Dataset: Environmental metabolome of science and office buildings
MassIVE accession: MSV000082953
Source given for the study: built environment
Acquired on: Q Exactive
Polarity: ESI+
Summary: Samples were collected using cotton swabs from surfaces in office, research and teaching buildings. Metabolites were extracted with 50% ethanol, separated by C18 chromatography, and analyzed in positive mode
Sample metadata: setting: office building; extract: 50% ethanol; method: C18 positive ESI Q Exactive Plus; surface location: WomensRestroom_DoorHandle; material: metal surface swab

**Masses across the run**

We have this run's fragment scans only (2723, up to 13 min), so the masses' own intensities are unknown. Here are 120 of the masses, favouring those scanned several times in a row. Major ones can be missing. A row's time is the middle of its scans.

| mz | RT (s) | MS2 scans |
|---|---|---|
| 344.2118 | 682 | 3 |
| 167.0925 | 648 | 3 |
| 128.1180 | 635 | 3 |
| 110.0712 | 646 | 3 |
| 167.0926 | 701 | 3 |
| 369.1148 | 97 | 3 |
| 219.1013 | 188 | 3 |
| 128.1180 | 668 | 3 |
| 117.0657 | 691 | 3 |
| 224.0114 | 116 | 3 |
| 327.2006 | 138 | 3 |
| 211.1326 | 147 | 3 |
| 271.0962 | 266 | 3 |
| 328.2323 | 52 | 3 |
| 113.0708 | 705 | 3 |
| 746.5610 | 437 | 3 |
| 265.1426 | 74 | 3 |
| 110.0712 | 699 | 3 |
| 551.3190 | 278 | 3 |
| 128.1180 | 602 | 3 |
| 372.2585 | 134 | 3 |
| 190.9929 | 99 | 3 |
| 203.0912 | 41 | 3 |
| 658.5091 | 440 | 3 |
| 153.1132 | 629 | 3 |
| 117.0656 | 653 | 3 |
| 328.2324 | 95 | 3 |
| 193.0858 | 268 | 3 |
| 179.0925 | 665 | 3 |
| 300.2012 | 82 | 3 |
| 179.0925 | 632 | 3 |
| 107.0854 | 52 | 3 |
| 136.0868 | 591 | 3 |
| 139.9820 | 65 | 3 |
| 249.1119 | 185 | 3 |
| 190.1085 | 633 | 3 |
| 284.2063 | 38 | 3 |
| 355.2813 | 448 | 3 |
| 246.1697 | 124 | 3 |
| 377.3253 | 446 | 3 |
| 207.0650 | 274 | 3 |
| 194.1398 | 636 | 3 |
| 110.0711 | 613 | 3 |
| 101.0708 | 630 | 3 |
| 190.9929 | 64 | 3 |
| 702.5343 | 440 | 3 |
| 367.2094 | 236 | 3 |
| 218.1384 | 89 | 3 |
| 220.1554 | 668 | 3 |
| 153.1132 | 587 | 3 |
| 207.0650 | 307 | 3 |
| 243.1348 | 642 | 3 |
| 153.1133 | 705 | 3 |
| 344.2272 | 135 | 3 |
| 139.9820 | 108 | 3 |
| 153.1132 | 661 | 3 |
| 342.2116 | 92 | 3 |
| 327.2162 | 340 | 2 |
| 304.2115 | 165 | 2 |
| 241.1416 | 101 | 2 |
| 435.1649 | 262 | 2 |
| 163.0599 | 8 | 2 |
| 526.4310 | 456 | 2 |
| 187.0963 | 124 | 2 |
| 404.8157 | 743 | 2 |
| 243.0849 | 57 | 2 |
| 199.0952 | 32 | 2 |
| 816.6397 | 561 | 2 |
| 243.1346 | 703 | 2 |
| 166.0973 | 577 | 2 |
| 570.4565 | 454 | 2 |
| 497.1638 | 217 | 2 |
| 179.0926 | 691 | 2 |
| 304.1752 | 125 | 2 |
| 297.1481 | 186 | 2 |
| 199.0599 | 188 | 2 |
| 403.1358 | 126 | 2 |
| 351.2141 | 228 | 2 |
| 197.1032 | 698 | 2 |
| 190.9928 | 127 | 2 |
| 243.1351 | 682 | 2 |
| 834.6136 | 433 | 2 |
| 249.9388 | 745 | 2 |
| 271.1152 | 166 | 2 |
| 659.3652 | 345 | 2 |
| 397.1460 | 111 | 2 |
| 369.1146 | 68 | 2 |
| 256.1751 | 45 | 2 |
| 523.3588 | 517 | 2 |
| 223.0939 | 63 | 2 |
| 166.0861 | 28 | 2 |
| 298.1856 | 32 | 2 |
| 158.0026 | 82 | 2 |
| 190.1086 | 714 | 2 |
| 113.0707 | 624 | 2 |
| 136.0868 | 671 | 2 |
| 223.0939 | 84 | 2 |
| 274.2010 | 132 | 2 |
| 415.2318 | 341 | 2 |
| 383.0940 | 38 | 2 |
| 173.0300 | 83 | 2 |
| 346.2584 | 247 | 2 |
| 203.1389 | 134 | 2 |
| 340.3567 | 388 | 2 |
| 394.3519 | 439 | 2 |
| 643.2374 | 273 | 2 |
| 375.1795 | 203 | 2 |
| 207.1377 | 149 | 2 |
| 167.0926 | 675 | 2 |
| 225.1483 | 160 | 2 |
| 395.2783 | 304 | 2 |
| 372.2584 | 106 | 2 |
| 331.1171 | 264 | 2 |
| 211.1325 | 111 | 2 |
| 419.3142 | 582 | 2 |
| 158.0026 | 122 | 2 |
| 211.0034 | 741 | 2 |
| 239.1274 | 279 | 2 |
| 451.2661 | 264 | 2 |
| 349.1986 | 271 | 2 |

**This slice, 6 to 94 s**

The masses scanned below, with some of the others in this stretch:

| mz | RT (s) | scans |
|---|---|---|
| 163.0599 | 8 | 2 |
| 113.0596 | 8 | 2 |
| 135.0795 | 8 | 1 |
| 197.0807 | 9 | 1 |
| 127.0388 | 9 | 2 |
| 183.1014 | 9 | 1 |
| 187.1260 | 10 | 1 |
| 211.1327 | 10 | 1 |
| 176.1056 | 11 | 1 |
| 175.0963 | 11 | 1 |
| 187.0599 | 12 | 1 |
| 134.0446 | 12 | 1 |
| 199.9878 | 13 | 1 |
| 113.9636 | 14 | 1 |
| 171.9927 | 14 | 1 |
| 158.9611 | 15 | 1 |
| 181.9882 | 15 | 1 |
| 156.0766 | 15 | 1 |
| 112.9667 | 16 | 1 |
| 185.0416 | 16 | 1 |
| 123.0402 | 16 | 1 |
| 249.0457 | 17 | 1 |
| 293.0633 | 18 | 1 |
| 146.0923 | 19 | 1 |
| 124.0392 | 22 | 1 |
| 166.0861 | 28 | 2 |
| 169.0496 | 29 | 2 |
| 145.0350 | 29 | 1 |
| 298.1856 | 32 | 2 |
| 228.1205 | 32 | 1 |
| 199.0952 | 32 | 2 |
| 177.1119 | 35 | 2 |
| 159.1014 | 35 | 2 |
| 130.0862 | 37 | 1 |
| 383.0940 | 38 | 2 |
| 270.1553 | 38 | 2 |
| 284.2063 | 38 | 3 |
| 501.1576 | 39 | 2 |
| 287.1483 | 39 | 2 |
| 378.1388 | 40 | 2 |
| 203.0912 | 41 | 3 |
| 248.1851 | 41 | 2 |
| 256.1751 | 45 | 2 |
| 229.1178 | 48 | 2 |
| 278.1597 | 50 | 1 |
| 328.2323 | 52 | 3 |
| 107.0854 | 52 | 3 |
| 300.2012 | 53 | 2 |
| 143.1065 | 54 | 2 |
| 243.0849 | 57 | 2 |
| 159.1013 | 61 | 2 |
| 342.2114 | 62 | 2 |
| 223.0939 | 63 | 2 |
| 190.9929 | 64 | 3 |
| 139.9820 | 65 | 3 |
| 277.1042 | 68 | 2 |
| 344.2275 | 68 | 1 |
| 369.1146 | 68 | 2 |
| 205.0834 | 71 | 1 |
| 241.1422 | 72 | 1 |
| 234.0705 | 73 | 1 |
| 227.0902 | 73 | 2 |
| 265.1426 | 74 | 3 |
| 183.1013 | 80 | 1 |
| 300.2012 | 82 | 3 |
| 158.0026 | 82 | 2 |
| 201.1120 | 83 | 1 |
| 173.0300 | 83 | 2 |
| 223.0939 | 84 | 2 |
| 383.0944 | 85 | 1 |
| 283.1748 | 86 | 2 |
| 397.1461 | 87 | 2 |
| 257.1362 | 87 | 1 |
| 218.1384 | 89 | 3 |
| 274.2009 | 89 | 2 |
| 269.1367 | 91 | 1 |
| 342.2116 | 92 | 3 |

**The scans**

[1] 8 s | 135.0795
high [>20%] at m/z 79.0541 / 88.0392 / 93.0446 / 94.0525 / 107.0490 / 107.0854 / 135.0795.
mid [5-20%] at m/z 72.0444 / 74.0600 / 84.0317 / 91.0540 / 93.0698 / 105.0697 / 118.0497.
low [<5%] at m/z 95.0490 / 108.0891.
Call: Losses from the precursor: CO to 107.0854, C2H4 to 107.0490, C2H2O to 93.0698. By mass alone: 107.0854 C8H11+, 107.0490 C7H7O+, 105.0697 C8H9+, 95.0490 C6H7O+, 93.0698 C7H9+, 93.0446 C5H5N2+, 91.0540 C7H7+, 79.0541 C6H7+. Often a marker: 91.0540 (benzyl or tropylium); isomers are possible.

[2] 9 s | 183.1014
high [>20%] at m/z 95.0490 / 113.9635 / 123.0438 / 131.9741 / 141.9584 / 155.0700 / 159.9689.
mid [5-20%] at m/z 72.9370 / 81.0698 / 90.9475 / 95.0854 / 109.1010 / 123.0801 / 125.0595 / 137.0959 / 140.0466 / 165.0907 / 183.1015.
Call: Likely formula C10H14O3 ([M+H]+, ion C10H15O3+). Much of the strong signal is not assigned to this ion.

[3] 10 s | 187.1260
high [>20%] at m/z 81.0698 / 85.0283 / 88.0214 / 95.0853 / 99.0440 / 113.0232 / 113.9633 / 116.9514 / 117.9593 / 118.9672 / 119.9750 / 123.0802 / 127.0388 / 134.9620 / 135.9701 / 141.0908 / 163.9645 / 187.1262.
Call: Reads as inorganic or metal-containing ion. A better scan would help confirm this.

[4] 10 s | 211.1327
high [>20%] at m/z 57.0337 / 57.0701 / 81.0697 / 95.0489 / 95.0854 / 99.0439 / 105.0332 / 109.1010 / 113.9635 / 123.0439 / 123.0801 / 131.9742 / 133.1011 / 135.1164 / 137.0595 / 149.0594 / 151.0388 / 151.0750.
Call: Likely formula C12H18O3 ([M+H]+, ion C12H19O3+).
Assigned peaks:
- 57.0337 = C3H5O+
- 57.0701 = C4H9+
- 81.0697 = C6H9+
- 95.0489 = C6H7O+
- 95.0854 = C7H11+
- 99.0439 = C5H7O2+
- 105.0332 = C7H5O+
- 109.1010 = C8H13+
- 123.0439 = C7H7O2+
- 123.0801 = C8H11O+
- 133.1011 = C10H13+
- 135.1164 = C10H15+
- 137.0595 = C8H9O2+
- 149.0594 = C9H9O2+
- 151.0750 = C9H11O2+

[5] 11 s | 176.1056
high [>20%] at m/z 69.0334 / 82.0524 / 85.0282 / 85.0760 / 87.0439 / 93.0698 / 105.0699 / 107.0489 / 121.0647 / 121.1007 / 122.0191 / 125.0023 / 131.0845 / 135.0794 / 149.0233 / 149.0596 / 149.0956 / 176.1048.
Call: Losses from the precursor: HCN to 149.0956, CH3NO to 131.0845. By mass alone: 149.0956 C10H13O+, 121.1007 C9H13+, 121.0647 C8H9O+, 107.0489 C7H7O+, 105.0699 C8H9+, 93.0698 C7H9+, 69.0334 C4H5O+.

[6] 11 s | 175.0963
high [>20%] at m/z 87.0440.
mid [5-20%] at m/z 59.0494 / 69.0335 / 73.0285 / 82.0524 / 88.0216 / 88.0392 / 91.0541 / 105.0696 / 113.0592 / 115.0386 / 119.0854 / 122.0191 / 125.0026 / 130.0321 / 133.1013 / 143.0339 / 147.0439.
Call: Ion formula probably C8H15O4+.
Assigned peaks:
- 59.0494 = C3H7O+
- 69.0335 = C4H5O+
- 73.0285 = C3H5O2+
- 87.0440 = C4H7O2+
- 91.0541 = C7H7+
- 113.0592 = C6H9O2+
- 115.0386 = C5H7O3+

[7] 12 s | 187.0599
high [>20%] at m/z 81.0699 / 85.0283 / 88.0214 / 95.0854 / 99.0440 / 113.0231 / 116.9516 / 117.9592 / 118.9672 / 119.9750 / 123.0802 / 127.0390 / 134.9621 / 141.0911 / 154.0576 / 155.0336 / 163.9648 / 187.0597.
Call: Ion formula C8H11O5+; adduct and structure open. A better scan would help confirm this.

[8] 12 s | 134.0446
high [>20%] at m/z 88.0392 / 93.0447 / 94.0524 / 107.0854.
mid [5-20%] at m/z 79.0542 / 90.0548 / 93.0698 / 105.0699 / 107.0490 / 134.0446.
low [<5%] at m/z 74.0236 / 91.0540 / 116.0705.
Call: Tentatively Aspartic acid, NC(CC(=O)O)C(=O)O (C4H7NO4, [M+H]+).

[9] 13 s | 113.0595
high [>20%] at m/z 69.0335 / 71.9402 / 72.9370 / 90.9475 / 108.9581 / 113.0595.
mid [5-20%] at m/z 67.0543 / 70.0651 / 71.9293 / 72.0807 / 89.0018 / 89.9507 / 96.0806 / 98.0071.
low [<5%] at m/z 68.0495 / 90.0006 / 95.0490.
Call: Ion formula C6H9O2+; adduct and structure open. A better scan would help confirm this. Much of the strong signal is not assigned to this ion.

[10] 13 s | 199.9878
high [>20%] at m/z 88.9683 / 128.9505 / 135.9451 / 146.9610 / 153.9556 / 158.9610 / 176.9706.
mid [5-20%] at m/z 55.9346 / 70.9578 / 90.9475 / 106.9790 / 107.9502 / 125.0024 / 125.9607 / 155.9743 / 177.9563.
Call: Reads as inorganic or metal-containing ion.

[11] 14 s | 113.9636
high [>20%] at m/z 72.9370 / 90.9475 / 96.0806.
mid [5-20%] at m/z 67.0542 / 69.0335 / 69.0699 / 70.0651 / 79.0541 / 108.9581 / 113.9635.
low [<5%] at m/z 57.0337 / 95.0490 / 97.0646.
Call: Reads as iron adduct ion (FeC2H4NO+). A better scan would help confirm this.

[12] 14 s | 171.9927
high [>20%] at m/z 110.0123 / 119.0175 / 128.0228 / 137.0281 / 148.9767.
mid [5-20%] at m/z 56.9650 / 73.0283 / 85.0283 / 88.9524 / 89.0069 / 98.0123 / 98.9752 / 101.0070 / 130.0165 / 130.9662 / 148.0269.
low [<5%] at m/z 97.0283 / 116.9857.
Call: Reads as inorganic or metal-containing ion. A better scan would help confirm this.

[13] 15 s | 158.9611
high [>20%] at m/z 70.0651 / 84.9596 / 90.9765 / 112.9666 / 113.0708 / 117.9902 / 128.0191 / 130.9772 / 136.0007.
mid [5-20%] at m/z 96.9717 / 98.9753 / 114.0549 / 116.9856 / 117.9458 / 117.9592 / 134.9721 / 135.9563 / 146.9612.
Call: Reads as inorganic or metal-containing ion.

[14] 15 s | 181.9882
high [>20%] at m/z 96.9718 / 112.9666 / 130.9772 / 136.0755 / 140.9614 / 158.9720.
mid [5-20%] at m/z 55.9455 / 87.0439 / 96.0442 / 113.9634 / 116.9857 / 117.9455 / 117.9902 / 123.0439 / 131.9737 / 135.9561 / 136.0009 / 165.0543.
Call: Reads as inorganic or metal-containing ion. A better scan would help confirm this.

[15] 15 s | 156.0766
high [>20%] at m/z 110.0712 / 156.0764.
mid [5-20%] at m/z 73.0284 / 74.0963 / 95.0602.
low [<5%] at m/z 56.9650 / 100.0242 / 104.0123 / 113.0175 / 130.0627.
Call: Tentatively histidine, NC(Cc1c[nH]cn1)C(=O)O (C6H9N3O2, [M+H]+). A better scan would help confirm this.
Structure candidates for C6H9N3O2 [M+H]+, most likely first:
- histidine, NC(Cc1c[nH]cn1)C(=O)O, p=0.54
- none of these, p=0.46
Assigned peaks:
- 73.0284 = C3H5O2+
- 95.0602 = C5H7N2+
- 110.0712 = C5H8N3+
- 156.0764 = precursor

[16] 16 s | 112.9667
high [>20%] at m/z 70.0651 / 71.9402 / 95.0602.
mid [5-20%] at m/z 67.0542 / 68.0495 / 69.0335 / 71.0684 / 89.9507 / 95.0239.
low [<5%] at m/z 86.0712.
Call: Unassigned.

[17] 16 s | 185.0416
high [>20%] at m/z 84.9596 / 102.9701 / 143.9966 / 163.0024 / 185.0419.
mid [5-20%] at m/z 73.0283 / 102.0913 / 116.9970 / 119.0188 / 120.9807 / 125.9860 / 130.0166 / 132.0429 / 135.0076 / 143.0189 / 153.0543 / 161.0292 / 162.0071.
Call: Ion formula probably C6H10NaO5+. This spectrum alone may not be enough to confirm it. Much of the strong signal is not assigned to this ion.

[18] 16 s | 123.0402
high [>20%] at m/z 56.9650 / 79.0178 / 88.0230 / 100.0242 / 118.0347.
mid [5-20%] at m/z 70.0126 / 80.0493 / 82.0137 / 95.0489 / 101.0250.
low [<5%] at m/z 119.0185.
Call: Reads as magnesium adduct ion (MgC4H7N2O+). A better scan would help confirm this.

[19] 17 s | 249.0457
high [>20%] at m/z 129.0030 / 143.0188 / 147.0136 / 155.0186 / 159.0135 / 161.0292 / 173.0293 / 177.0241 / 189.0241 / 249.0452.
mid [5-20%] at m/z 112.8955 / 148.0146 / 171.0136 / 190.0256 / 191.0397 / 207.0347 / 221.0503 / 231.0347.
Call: Losses from the precursor: CO to 221.0503, C2H2O to 207.0347, C2H4O2 to 189.0241.

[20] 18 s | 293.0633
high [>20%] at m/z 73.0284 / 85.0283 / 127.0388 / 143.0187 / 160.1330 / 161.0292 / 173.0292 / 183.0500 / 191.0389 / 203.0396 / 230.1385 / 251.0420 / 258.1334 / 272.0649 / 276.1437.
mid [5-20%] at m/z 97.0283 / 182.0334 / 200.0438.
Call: By mass alone: 127.0388 C6H7O3+, 97.0283 C5H5O2+, 85.0283 C4H5O2+, 73.0284 C3H5O2+.

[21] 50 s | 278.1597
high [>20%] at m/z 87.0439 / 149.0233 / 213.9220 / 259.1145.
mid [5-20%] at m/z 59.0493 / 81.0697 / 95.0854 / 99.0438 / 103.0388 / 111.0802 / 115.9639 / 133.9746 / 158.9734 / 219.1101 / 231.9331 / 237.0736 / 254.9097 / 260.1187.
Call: Ion formula probably C12H24NO6+.

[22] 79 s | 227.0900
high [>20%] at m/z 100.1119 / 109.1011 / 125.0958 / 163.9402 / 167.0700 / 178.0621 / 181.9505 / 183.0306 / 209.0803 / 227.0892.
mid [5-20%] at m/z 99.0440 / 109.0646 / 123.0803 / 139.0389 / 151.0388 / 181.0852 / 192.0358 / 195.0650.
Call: Losses from the precursor: H2O to 209.0803, CH4O to 195.0650, CH2O2 to 181.0852, C2H4O2 to 167.0700. By mass alone: 139.0389 C7H7O3+, 125.0958 C8H13O+, 123.0803 C8H11O+, 109.1011 C8H13+, 109.0646 C7H9O+, 99.0440 C5H7O2+.

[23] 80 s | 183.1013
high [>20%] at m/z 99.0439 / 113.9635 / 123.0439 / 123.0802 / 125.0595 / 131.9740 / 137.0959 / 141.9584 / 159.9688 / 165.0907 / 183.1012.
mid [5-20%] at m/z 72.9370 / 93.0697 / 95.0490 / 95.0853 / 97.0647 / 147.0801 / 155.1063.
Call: Likely formula C10H14O3 ([M+H]+, ion C10H15O3+).
Assigned peaks:
- 93.0697 = C7H9+
- 95.0490 = C6H7O+
- 95.0853 = C7H11+
- 97.0647 = C6H9O+
- 99.0439 = C5H7O2+
- 123.0439 = C7H7O2+
- 123.0802 = C8H11O+
- 125.0595 = C7H9O2+
- 137.0959 = C9H13O+
- 147.0801 = C10H11O+
- 155.1063 = C9H15O2+
- 165.0907 = C10H13O2+
- 183.1012 = precursor

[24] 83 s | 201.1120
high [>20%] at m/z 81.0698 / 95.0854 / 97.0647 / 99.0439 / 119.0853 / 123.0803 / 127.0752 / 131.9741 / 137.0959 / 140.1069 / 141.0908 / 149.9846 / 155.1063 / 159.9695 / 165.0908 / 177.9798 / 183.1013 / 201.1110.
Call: Ion formula probably C10H17O4+. A better scan would help confirm this.
Assigned peaks:
- 81.0698 = C6H9+
- 95.0854 = C7H11+
- 97.0647 = C6H9O+
- 99.0439 = C5H7O2+
- 119.0853 = C9H11+
- 123.0803 = C8H11O+
- 127.0752 = C7H11O2+
- 137.0959 = C9H13O+
- 141.0908 = C8H13O2+
- 155.1063 = C9H15O2+
- 165.0908 = C10H13O2+
- 183.1013 = C10H15O3+
- 201.1110 = precursor

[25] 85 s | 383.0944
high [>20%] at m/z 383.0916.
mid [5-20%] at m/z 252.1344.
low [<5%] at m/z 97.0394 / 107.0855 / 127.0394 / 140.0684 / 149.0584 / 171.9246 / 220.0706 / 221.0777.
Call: By mass alone: 107.0855 C8H11+, 97.0394 C4H5N2O+.

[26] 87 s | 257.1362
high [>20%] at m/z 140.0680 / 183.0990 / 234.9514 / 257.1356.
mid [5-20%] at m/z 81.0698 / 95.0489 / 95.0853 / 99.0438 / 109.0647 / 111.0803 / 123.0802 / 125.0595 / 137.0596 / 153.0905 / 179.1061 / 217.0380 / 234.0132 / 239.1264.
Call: Losses from the precursor: H2O to 239.1264. By mass alone: 123.0802 C8H11O+, 99.0438 C5H7O2+, 95.0853 C7H11+, 95.0489 C6H7O+, 81.0698 C6H9+.

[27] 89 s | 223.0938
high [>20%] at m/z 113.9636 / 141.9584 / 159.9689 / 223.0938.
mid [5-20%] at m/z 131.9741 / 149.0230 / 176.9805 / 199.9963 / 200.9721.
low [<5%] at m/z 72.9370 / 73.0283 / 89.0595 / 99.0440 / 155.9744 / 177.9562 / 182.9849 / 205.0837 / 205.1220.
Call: Ion formula probably C10H16NaO4+. Another ion of the same compound would help confirm this. Much of the strong signal is not assigned to this ion.

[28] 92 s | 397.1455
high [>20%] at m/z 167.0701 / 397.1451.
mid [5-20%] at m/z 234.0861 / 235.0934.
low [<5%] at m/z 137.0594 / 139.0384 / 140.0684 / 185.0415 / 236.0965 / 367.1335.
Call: Tentatively Dihydrosyringin, COc1cc(CCCO)cc(OC)c1OC1OC(CO)C(O)C(O)C1O or a related isomer (C17H26O9, [M+Na]+).
Structure candidates for C17H26O9 [M+Na]+, most likely first:
- Dihydrosyringin, COc1cc(CCCO)cc(OC)c1OC1OC(CO)C(O)C(O)C1O, p=0.41
- none of these, p=0.59
Assigned peaks:
- 137.0594 = C8H9O2+
- 139.0384 = C7H7O3+
- 167.0701 = C9H11O3+
- 185.0415 = C6H10NaO5+
- 234.0861 = C11H15NaO4+•
- 235.0934 = C11H16NaO4+
- 397.1451 = precursor

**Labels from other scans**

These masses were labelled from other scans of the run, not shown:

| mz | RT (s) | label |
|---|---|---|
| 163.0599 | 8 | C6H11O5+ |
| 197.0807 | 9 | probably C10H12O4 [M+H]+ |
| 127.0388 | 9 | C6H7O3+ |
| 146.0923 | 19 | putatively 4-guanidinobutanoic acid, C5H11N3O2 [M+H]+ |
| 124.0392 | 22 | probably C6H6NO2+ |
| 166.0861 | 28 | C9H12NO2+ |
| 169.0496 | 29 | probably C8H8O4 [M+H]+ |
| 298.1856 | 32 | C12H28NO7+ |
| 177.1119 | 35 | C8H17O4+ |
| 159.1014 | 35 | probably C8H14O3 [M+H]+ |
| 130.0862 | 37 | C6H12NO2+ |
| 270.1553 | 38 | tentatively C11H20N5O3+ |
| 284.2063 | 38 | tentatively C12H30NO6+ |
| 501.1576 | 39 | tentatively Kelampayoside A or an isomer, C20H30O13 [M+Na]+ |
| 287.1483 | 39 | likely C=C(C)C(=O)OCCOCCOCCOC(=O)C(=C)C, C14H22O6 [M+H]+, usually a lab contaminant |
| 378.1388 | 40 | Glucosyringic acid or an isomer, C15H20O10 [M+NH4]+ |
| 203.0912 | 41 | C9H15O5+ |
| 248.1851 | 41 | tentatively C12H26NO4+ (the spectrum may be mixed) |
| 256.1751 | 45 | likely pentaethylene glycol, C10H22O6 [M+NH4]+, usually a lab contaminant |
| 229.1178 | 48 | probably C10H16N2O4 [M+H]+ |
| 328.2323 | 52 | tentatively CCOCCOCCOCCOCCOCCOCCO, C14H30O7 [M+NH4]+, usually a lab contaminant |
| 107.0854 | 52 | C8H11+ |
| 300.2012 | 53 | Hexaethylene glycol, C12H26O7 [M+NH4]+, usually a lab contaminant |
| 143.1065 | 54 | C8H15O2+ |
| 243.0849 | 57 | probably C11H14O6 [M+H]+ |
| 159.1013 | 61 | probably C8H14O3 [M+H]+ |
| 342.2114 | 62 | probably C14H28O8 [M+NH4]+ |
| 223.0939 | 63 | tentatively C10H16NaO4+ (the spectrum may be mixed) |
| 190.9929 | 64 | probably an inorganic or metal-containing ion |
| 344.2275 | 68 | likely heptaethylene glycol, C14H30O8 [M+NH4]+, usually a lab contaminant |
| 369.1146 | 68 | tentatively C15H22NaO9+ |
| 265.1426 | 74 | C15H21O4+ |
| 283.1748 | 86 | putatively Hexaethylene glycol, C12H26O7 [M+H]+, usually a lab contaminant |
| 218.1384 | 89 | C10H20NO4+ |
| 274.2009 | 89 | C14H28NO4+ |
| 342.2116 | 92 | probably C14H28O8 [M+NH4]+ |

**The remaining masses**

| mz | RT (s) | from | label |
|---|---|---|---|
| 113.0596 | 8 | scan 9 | probably C6H9O2+ (the spectrum may be mixed) |
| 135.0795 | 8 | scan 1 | not assigned |
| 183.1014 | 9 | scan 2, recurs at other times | probably C10H14O3 [M+H]+ (the spectrum may be mixed) (perhaps background, or a peak's tail) |
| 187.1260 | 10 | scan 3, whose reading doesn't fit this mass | not assigned |
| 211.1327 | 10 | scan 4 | probably C12H18O3 [M+H]+ |
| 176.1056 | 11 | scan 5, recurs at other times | not assigned (perhaps background, or a peak's tail) |
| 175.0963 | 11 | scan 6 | tentatively C8H15O4+ |
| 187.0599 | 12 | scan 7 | probably C8H11O5+ |
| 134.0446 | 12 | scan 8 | tentatively Aspartic acid, C4H7NO4 [M+H]+ |
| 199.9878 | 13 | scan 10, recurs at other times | probably an inorganic or metal-containing ion (perhaps background, or a peak's tail) |
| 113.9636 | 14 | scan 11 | probably an iron adduct ion |
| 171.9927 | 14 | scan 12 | probably an inorganic or metal-containing ion |
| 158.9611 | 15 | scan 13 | probably an inorganic or metal-containing ion |
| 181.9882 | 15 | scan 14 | probably an inorganic or metal-containing ion |
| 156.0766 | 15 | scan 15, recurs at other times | tentatively histidine, C6H9N3O2 [M+H]+ (perhaps background, or a peak's tail) |
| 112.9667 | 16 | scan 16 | not assigned |
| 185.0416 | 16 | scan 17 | tentatively C6H10NaO5+ (the spectrum may be mixed) |
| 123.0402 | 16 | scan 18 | probably a magnesium adduct ion |
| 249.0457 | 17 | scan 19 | not assigned |
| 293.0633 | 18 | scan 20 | not assigned |
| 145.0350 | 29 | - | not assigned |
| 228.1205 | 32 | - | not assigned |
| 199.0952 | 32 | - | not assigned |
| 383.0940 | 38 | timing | probably [M+Na]+ of the molecule that gives 378.1388 (Glucosyringic acid or an isomer) |
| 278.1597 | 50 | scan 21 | tentatively C12H24NO6+ |
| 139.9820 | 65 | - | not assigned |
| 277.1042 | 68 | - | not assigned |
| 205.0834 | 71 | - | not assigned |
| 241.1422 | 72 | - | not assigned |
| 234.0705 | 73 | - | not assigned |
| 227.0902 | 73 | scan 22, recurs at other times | not assigned (perhaps background, or a peak's tail) |
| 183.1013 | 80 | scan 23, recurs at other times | probably C10H14O3 [M+H]+ (perhaps background, or a peak's tail) |
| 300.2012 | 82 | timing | probably [M+NH4]+ of the molecule that gives 283.1748 (putatively Hexaethylene glycol), usually a lab contaminant |
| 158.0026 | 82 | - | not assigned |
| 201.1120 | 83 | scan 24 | tentatively C10H17O4+ |
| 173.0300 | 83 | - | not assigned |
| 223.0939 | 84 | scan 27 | tentatively C10H16NaO4+ (the spectrum may be mixed) |
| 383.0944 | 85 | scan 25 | not assigned |
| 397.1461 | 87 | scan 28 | tentatively Dihydrosyringin or an isomer, C17H26O9 [M+Na]+ |
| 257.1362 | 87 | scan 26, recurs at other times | not assigned (perhaps background, or a peak's tail) |
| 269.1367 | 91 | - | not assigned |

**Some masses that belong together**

- At 40 s, 2 masses probably come from one molecule, Glucosyringic acid or an isomer (C15H20O10): 378.1388 [M+NH4]+ and 383.0940 [M+Na]+.
- At 86 s, 2 masses probably come from one molecule, putatively Hexaethylene glycol (C12H26O7), usually a lab contaminant: 283.1748 [M+H]+ and 300.2012 [M+NH4]+.